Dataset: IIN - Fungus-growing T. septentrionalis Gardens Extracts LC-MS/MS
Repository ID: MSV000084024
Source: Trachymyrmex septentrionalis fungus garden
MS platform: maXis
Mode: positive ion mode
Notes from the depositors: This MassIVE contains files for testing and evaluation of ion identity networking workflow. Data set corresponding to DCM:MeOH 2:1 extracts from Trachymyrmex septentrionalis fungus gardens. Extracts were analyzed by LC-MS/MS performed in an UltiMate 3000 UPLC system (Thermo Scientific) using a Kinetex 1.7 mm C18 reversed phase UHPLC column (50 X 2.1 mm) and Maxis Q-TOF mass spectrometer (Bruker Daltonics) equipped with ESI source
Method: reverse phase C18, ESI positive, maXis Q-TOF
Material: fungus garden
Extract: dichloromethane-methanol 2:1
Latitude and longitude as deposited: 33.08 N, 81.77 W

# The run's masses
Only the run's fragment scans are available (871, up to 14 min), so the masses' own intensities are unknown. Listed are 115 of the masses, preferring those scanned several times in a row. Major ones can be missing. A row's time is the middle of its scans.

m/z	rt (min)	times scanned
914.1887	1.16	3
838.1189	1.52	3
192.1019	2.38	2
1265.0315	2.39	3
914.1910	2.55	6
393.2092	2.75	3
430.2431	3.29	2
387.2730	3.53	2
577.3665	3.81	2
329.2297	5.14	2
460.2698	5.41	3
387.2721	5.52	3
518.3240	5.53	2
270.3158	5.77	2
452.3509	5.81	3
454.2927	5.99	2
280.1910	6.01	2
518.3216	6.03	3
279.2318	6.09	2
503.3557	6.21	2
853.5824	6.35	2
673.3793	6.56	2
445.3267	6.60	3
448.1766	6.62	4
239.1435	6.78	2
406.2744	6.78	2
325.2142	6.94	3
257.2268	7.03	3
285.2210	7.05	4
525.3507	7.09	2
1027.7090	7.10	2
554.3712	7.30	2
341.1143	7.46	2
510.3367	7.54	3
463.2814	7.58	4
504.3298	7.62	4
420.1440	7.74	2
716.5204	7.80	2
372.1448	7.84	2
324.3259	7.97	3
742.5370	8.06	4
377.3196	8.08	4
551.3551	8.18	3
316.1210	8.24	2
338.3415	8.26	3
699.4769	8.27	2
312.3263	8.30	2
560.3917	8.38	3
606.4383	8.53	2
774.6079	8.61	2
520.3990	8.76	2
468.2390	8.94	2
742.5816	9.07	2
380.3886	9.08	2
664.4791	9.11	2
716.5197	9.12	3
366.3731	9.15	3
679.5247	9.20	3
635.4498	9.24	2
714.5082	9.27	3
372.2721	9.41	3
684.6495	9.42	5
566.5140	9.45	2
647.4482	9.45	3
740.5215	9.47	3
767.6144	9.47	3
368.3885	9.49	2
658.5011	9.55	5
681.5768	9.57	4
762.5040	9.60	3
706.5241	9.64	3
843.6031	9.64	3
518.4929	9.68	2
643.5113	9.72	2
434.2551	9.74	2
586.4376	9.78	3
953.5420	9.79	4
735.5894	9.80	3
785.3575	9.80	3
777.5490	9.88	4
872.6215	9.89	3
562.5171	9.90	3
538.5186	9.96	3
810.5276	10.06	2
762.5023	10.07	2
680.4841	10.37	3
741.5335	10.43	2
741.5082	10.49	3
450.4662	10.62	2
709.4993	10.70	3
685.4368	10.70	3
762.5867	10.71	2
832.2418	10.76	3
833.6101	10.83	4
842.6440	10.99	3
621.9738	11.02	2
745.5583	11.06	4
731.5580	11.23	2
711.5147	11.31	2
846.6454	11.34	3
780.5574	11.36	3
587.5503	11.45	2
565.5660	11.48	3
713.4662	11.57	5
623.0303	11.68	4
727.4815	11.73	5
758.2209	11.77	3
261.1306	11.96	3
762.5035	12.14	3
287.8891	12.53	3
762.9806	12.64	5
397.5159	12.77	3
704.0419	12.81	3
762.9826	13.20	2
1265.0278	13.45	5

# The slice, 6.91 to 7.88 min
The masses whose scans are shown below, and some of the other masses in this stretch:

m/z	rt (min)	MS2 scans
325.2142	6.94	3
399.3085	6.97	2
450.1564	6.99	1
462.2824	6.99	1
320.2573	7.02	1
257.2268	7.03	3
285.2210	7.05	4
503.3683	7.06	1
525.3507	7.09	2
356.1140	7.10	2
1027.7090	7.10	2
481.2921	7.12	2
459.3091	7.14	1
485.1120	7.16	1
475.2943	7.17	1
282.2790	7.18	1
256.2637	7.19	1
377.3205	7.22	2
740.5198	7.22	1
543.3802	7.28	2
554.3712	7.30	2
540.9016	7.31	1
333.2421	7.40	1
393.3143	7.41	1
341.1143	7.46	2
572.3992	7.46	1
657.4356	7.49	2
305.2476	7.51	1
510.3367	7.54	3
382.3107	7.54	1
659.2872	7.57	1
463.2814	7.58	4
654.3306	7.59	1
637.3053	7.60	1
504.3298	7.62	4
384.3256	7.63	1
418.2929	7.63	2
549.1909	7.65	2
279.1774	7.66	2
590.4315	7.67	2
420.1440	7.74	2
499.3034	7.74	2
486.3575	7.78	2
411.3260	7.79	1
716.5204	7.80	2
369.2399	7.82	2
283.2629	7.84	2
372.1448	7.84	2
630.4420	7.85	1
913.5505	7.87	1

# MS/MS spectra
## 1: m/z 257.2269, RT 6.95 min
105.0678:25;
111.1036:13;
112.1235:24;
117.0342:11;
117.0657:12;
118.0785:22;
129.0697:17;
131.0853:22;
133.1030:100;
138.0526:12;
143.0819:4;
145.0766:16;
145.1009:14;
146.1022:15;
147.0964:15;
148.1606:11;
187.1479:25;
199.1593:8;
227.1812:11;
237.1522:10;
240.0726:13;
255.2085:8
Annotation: Tentative composition C19H29+. Some main peaks are unassigned, so the spectrum may be mixed.

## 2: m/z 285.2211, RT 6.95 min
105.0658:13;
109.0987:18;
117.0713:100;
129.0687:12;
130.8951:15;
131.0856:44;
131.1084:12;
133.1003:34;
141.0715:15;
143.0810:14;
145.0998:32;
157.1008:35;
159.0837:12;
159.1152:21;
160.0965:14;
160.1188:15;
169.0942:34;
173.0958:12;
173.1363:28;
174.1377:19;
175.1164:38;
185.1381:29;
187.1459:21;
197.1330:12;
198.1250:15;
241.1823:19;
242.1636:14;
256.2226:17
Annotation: Composition C20H29O+; not identified further. Some main peaks are unassigned, so the spectrum may be mixed.

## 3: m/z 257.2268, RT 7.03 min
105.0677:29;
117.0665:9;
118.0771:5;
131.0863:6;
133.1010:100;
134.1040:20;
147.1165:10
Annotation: Tentative composition C19H29+. May be an in-source fragment.
Annotated peaks: 131.0863 C10H11+ | 133.1010 C10H13+ | 147.1165 C11H15+

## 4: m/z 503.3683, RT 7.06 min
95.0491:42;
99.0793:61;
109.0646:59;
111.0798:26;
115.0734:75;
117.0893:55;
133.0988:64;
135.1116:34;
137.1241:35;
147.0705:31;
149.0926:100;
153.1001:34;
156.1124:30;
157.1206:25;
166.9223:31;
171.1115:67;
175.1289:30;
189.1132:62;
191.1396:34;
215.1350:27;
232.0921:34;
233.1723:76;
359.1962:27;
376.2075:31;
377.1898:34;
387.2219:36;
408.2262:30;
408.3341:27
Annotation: By mass alone: 135.1116 C5H15N2O2+.

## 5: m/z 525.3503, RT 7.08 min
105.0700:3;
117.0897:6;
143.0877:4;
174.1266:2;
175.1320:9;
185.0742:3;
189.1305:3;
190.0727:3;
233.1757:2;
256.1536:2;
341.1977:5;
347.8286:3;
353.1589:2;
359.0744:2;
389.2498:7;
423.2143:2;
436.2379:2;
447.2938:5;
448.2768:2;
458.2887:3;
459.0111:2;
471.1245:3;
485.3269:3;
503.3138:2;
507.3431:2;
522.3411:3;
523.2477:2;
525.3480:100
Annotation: Neutral losses: H2O to 507.3431. By mass alone: 105.0700 C8H9+.

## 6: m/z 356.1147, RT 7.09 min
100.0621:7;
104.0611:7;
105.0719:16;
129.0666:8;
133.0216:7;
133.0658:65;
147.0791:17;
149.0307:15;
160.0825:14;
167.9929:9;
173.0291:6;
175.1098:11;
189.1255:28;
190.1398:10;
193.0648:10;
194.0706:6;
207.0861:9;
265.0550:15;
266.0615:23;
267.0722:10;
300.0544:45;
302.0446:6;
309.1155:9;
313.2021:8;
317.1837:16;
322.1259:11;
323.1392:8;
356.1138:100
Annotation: Neutral losses: H2S to 322.1259, C4H8 to 300.0544.

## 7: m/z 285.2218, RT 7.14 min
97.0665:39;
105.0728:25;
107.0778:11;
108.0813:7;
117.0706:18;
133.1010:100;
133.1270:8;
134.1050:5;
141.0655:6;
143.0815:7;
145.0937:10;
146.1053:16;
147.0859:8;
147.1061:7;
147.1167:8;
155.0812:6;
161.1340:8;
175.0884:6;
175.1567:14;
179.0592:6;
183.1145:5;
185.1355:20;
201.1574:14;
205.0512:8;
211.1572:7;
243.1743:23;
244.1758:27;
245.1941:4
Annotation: Tentative composition C20H29O+. Some main peaks are unassigned, so the spectrum may be mixed.

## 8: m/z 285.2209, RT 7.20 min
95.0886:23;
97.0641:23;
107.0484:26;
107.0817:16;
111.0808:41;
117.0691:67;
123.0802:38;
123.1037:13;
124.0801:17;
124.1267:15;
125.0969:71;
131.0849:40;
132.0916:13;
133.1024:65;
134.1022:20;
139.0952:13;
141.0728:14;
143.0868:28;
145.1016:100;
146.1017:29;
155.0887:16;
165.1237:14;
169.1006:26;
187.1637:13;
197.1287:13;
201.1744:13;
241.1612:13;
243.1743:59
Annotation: Composition C20H29O+; not identified further.
Annotated peaks: 97.0641 C6H9O+ | 107.0484 C7H7O+ | 111.0808 C7H11O+ | 117.0691 C9H9+ | 123.0802 C8H11O+ | 125.0969 C8H13O+ | 131.0849 C10H11+ | 133.1024 C10H13+ | 145.1016 C11H13+ | 169.1006 C13H13+ | 243.1743 C17H23O+ (loss of C3H6)

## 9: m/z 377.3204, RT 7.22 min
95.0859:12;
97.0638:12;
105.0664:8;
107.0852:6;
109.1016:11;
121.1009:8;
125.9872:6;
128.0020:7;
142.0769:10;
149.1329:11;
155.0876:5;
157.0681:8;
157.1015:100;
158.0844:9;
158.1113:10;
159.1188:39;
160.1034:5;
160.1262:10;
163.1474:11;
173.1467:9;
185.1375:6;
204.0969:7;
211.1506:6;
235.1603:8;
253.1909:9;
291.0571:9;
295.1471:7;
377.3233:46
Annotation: Tentative composition C28H41+. This ion alone may not settle the call.
Annotated peaks: 95.0859 C7H11+ | 107.0852 C8H11+ | 109.1016 C8H13+ | 121.1009 C9H13+ | 149.1329 C11H17+ | 157.1015 C12H13+ | 163.1474 C12H19+ | 377.3233 C28H41+ (precursor)

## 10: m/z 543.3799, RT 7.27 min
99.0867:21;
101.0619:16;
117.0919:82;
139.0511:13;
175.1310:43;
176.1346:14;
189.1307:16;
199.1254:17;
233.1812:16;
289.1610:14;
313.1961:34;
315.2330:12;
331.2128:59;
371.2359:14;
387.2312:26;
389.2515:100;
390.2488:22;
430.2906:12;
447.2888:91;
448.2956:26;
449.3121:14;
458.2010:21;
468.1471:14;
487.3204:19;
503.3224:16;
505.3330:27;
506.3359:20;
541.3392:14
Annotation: Neutral losses: C4H8 to 487.3204. By mass alone: 117.0919 C6H13O2+.

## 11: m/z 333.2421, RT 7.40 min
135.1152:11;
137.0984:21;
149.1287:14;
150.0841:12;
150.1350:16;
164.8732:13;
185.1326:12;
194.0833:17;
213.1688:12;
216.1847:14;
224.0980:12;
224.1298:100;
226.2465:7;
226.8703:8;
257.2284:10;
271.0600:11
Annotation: Tentative composition C19H34NaO3+. This ion alone may not settle the call. Some main peaks are unassigned, so the spectrum may be mixed.

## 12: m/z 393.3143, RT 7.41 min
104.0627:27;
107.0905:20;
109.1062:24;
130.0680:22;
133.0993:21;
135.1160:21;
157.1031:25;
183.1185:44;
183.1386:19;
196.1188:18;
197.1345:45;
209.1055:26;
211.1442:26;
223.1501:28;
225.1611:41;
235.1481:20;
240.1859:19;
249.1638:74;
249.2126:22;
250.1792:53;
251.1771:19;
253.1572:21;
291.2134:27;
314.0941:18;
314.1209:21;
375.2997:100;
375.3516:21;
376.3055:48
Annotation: Tentative composition C28H41O+. Some main peaks are unassigned, so the spectrum may be mixed.

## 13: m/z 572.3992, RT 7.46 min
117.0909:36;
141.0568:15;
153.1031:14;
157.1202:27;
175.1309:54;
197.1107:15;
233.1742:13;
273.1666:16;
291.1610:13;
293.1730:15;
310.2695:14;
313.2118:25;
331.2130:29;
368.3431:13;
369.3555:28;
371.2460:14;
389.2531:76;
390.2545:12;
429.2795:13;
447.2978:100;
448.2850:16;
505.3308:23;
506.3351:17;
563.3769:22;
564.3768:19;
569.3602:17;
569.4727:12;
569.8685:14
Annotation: By mass alone: 153.1031 C8H13N2O+.

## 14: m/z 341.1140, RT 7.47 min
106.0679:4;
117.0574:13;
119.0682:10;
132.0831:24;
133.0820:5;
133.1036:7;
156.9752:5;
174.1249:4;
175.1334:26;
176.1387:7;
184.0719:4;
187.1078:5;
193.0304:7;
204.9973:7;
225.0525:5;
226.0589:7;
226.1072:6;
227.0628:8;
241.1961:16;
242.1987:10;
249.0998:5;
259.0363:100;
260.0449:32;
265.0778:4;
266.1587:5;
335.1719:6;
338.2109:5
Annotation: [M+H]+ of C19H20N2S2, probably N-(1,3-benzothiazol-2-ylsulfanyl)-N-cyclohexylaniline, c1ccc(N(Sc2nc3ccccc3s2)C2CCCCC2)cc1.
Annotated peaks: 106.0679 C4H12NS+ | 132.0831 C6H14NS+ | 225.0525 C10H13N2S2+ | 227.0628 C13H11N2S+ | 259.0363 C13H11N2S2+ (loss of C6H10) | 265.0778 C16H13N2S+ (loss of C3H8S)
Chance of each structure for C19H20N2S2 [M+H]+: N-(1,3-benzothiazol-2-ylsulfanyl)-N-cyclohexylaniline, c1ccc(N(Sc2nc3ccccc3s2)C2CCCCC2)cc1, p=71% | none of these, p=29%

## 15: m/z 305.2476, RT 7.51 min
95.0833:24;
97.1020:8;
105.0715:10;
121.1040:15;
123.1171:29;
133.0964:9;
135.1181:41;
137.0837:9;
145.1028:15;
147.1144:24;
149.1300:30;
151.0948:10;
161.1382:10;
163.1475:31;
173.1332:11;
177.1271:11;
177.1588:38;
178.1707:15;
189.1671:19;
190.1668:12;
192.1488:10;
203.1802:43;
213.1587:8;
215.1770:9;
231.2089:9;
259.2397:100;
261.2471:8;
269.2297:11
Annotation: Composition C20H33O2+; not identified further.
Annotated peaks: 97.1020 C7H13+ | 123.1171 C9H15+ | 135.1181 C10H15+ | 163.1475 C12H19+ | 173.1332 C13H17+ | 177.1271 C12H17O+ | 203.1802 C15H23+ | 231.2089 C17H27+ (loss of C3H6O2) | 259.2397 C19H31+ (loss of CH2O2)

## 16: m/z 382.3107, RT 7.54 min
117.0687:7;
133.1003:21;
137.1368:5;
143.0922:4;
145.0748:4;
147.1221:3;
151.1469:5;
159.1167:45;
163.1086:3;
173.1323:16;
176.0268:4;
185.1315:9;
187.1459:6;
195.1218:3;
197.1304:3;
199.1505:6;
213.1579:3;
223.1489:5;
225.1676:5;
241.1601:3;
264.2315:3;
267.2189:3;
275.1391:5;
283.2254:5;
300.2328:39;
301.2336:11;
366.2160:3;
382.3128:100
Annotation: C26H40NO+; most likely C26H39NO as [M+H]+. No structure assigned. Class: Prenol lipids.
Annotated peaks: 117.0687 C9H9+ | 133.1003 C10H13+ | 151.1469 C11H19+ | 159.1167 C12H15+ | 173.1323 C13H17+ | 185.1315 C14H17+ | 223.1489 C17H19+ | 241.1601 C17H21O+ | 264.2315 C17H30NO+ | 300.2328 C20H30NO+ (loss of C6H10) | 382.3128 C26H40NO+ (precursor)
Chance of each structure for C26H39NO [M+H]+: CC(C)c1ccc2c(c1)CCC1C(C)(C(=O)NC3CCCCC3)CCCC21C, p=48% | C=C1CC23CCC4C(C)(C(=O)NC5CCCCC5)CCCC4(C)C2=CCC1C3, p=12% | none of these, p=40%

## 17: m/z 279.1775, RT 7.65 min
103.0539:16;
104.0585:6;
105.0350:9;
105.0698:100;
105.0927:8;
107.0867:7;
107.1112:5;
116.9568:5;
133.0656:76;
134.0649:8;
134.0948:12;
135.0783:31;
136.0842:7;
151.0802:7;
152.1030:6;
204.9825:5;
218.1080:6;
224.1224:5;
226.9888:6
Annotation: By mass alone: 107.0867 C8H11+, 105.0698 C8H9+, 103.0539 C8H7+.

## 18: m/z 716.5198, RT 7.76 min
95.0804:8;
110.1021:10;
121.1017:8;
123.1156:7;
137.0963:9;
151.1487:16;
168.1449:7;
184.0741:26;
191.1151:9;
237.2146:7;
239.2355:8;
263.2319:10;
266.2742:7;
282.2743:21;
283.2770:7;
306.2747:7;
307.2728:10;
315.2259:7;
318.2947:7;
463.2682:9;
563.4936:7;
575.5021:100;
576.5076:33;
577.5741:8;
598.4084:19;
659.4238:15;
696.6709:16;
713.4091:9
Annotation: Composition C39H75NO8P+; not identified further. Class: Glycerophospholipids.
Annotated peaks: 121.1017 C9H13+ | 123.1156 C9H15+ | 137.0963 C9H13O+ | 151.1487 C11H19+ | 239.2355 C16H31O+ | 575.5021 C37H67O4+

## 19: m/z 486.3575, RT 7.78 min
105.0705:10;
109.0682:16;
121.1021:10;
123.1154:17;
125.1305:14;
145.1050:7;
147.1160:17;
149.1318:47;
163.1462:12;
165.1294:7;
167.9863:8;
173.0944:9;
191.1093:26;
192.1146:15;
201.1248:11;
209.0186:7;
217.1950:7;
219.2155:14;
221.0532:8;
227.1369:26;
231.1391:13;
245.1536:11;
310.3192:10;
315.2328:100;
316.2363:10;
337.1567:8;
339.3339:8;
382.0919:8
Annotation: By mass alone: 121.1021 C9H13+, 105.0705 C8H9+.

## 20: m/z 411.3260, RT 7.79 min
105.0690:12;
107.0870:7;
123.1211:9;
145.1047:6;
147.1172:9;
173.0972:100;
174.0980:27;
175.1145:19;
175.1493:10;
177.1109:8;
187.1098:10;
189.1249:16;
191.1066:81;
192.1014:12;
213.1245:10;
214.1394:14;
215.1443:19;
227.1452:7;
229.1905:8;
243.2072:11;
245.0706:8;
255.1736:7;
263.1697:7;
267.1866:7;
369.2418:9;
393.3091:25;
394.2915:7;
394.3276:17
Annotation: Composition C28H43O2+; not identified further. Class: Steroids and steroid derivatives.
Annotated peaks: 105.0690 C8H9+ | 147.1172 C11H15+ | 173.0972 C12H13O+ | 175.1493 C13H19+ | 191.1066 C12H15O2+ | 215.1443 C15H19O+ | 255.1736 C18H23O+

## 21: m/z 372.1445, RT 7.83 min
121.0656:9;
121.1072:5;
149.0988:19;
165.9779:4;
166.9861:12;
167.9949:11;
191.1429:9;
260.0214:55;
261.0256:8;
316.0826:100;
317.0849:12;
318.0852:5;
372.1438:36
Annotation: C21H26NOS2+; most likely C21H25NOS2 as [M+H]+. No structure assigned. Class: Benzothiazoles.
Annotated peaks: 121.0656 C8H9O+ | 149.0988 C7H17OS+ | 165.9779 C7H4NS2+ | 167.9949 C7H6NS2+ | 191.1429 C13H19O+ | 260.0214 C13H10NOS2+ | 316.0826 C17H18NOS2+ (loss of C4H8) | 372.1438 C21H26NOS2+ (precursor)
Chance of each structure for C21H25NOS2 [M+H]+: CC(C)(C)c1cc(Sc2nc3ccccc3s2)cc(C(C)(C)C)c1O (in silico), p=10% | CC(C)(C)c1cc(Sc2nc3ccccc3s2)c(O)c(C(C)(C)C)c1 (in silico), p=6% | none of these, p=84%

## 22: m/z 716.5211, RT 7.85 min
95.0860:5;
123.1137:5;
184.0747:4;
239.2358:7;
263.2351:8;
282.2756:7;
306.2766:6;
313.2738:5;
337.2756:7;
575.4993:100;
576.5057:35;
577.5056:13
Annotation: phosphatidylethanolamine; PE 34:2; C39H74NO8P; [M+H]+.
Annotated peaks: 95.0860 C7H11+ | 239.2358 C16H31O+ | 263.2351 C18H31O+ | 306.2766 C20H36NO+ | 313.2738 C19H37O3+ | 575.4993 C37H67O4+

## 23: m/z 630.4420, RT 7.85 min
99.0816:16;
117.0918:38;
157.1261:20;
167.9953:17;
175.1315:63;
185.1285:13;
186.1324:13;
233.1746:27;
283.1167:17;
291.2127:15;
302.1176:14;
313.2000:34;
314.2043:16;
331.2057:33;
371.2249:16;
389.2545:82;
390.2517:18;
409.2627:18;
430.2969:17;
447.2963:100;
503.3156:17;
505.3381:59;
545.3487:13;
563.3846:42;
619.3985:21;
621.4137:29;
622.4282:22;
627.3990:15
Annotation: By mass alone: 117.0918 C6H13O2+, 99.0816 C6H11O+.

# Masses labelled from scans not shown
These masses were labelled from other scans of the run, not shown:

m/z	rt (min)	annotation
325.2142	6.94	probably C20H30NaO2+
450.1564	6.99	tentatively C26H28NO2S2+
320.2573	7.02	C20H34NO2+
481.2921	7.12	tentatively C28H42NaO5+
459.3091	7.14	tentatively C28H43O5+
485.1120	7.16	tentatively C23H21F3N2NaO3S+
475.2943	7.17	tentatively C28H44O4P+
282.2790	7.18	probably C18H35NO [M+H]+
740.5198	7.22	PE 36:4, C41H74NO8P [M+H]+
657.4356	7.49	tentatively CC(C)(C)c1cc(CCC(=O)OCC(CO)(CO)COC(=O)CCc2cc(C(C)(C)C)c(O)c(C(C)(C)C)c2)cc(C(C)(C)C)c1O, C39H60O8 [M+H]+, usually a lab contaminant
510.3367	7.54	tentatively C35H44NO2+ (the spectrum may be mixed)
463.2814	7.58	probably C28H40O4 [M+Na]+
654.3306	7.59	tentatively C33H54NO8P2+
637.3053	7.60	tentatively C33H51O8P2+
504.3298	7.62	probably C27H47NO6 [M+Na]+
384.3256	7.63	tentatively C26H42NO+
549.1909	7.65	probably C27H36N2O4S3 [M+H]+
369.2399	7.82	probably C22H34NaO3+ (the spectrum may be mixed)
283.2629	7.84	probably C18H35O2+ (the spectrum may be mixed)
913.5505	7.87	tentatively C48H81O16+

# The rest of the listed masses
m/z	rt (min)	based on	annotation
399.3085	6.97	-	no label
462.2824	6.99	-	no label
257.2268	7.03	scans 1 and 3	tentatively C19H29+ (the spectrum may be mixed)
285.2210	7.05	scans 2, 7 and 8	probably C20H29O+ (the spectrum may be mixed)
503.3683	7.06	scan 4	no label
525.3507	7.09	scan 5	no label
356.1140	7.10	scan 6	no label
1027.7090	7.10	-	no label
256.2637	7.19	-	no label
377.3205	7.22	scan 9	tentatively C28H41+
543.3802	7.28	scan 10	no label
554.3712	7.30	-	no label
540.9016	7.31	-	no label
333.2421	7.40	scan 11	tentatively C19H34NaO3+ (the spectrum may be mixed)
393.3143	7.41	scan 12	tentatively C28H41O+ (the spectrum may be mixed)
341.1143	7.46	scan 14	likely N-(1,3-benzothiazol-2-ylsulfanyl)-N-cyclohexylaniline, C19H20N2S2 [M+H]+, usually a lab contaminant
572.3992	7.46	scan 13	no label
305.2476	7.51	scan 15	C20H33O2+
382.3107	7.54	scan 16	probably C26H39NO [M+H]+
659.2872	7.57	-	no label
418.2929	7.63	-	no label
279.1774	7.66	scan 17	no label
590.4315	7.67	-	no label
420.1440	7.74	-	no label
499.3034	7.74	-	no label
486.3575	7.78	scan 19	no label
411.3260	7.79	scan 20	C28H43O2+
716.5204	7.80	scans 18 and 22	PE 34:2, C39H74NO8P [M+H]+
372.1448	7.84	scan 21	probably C21H25NOS2 [M+H]+
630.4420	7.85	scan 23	no label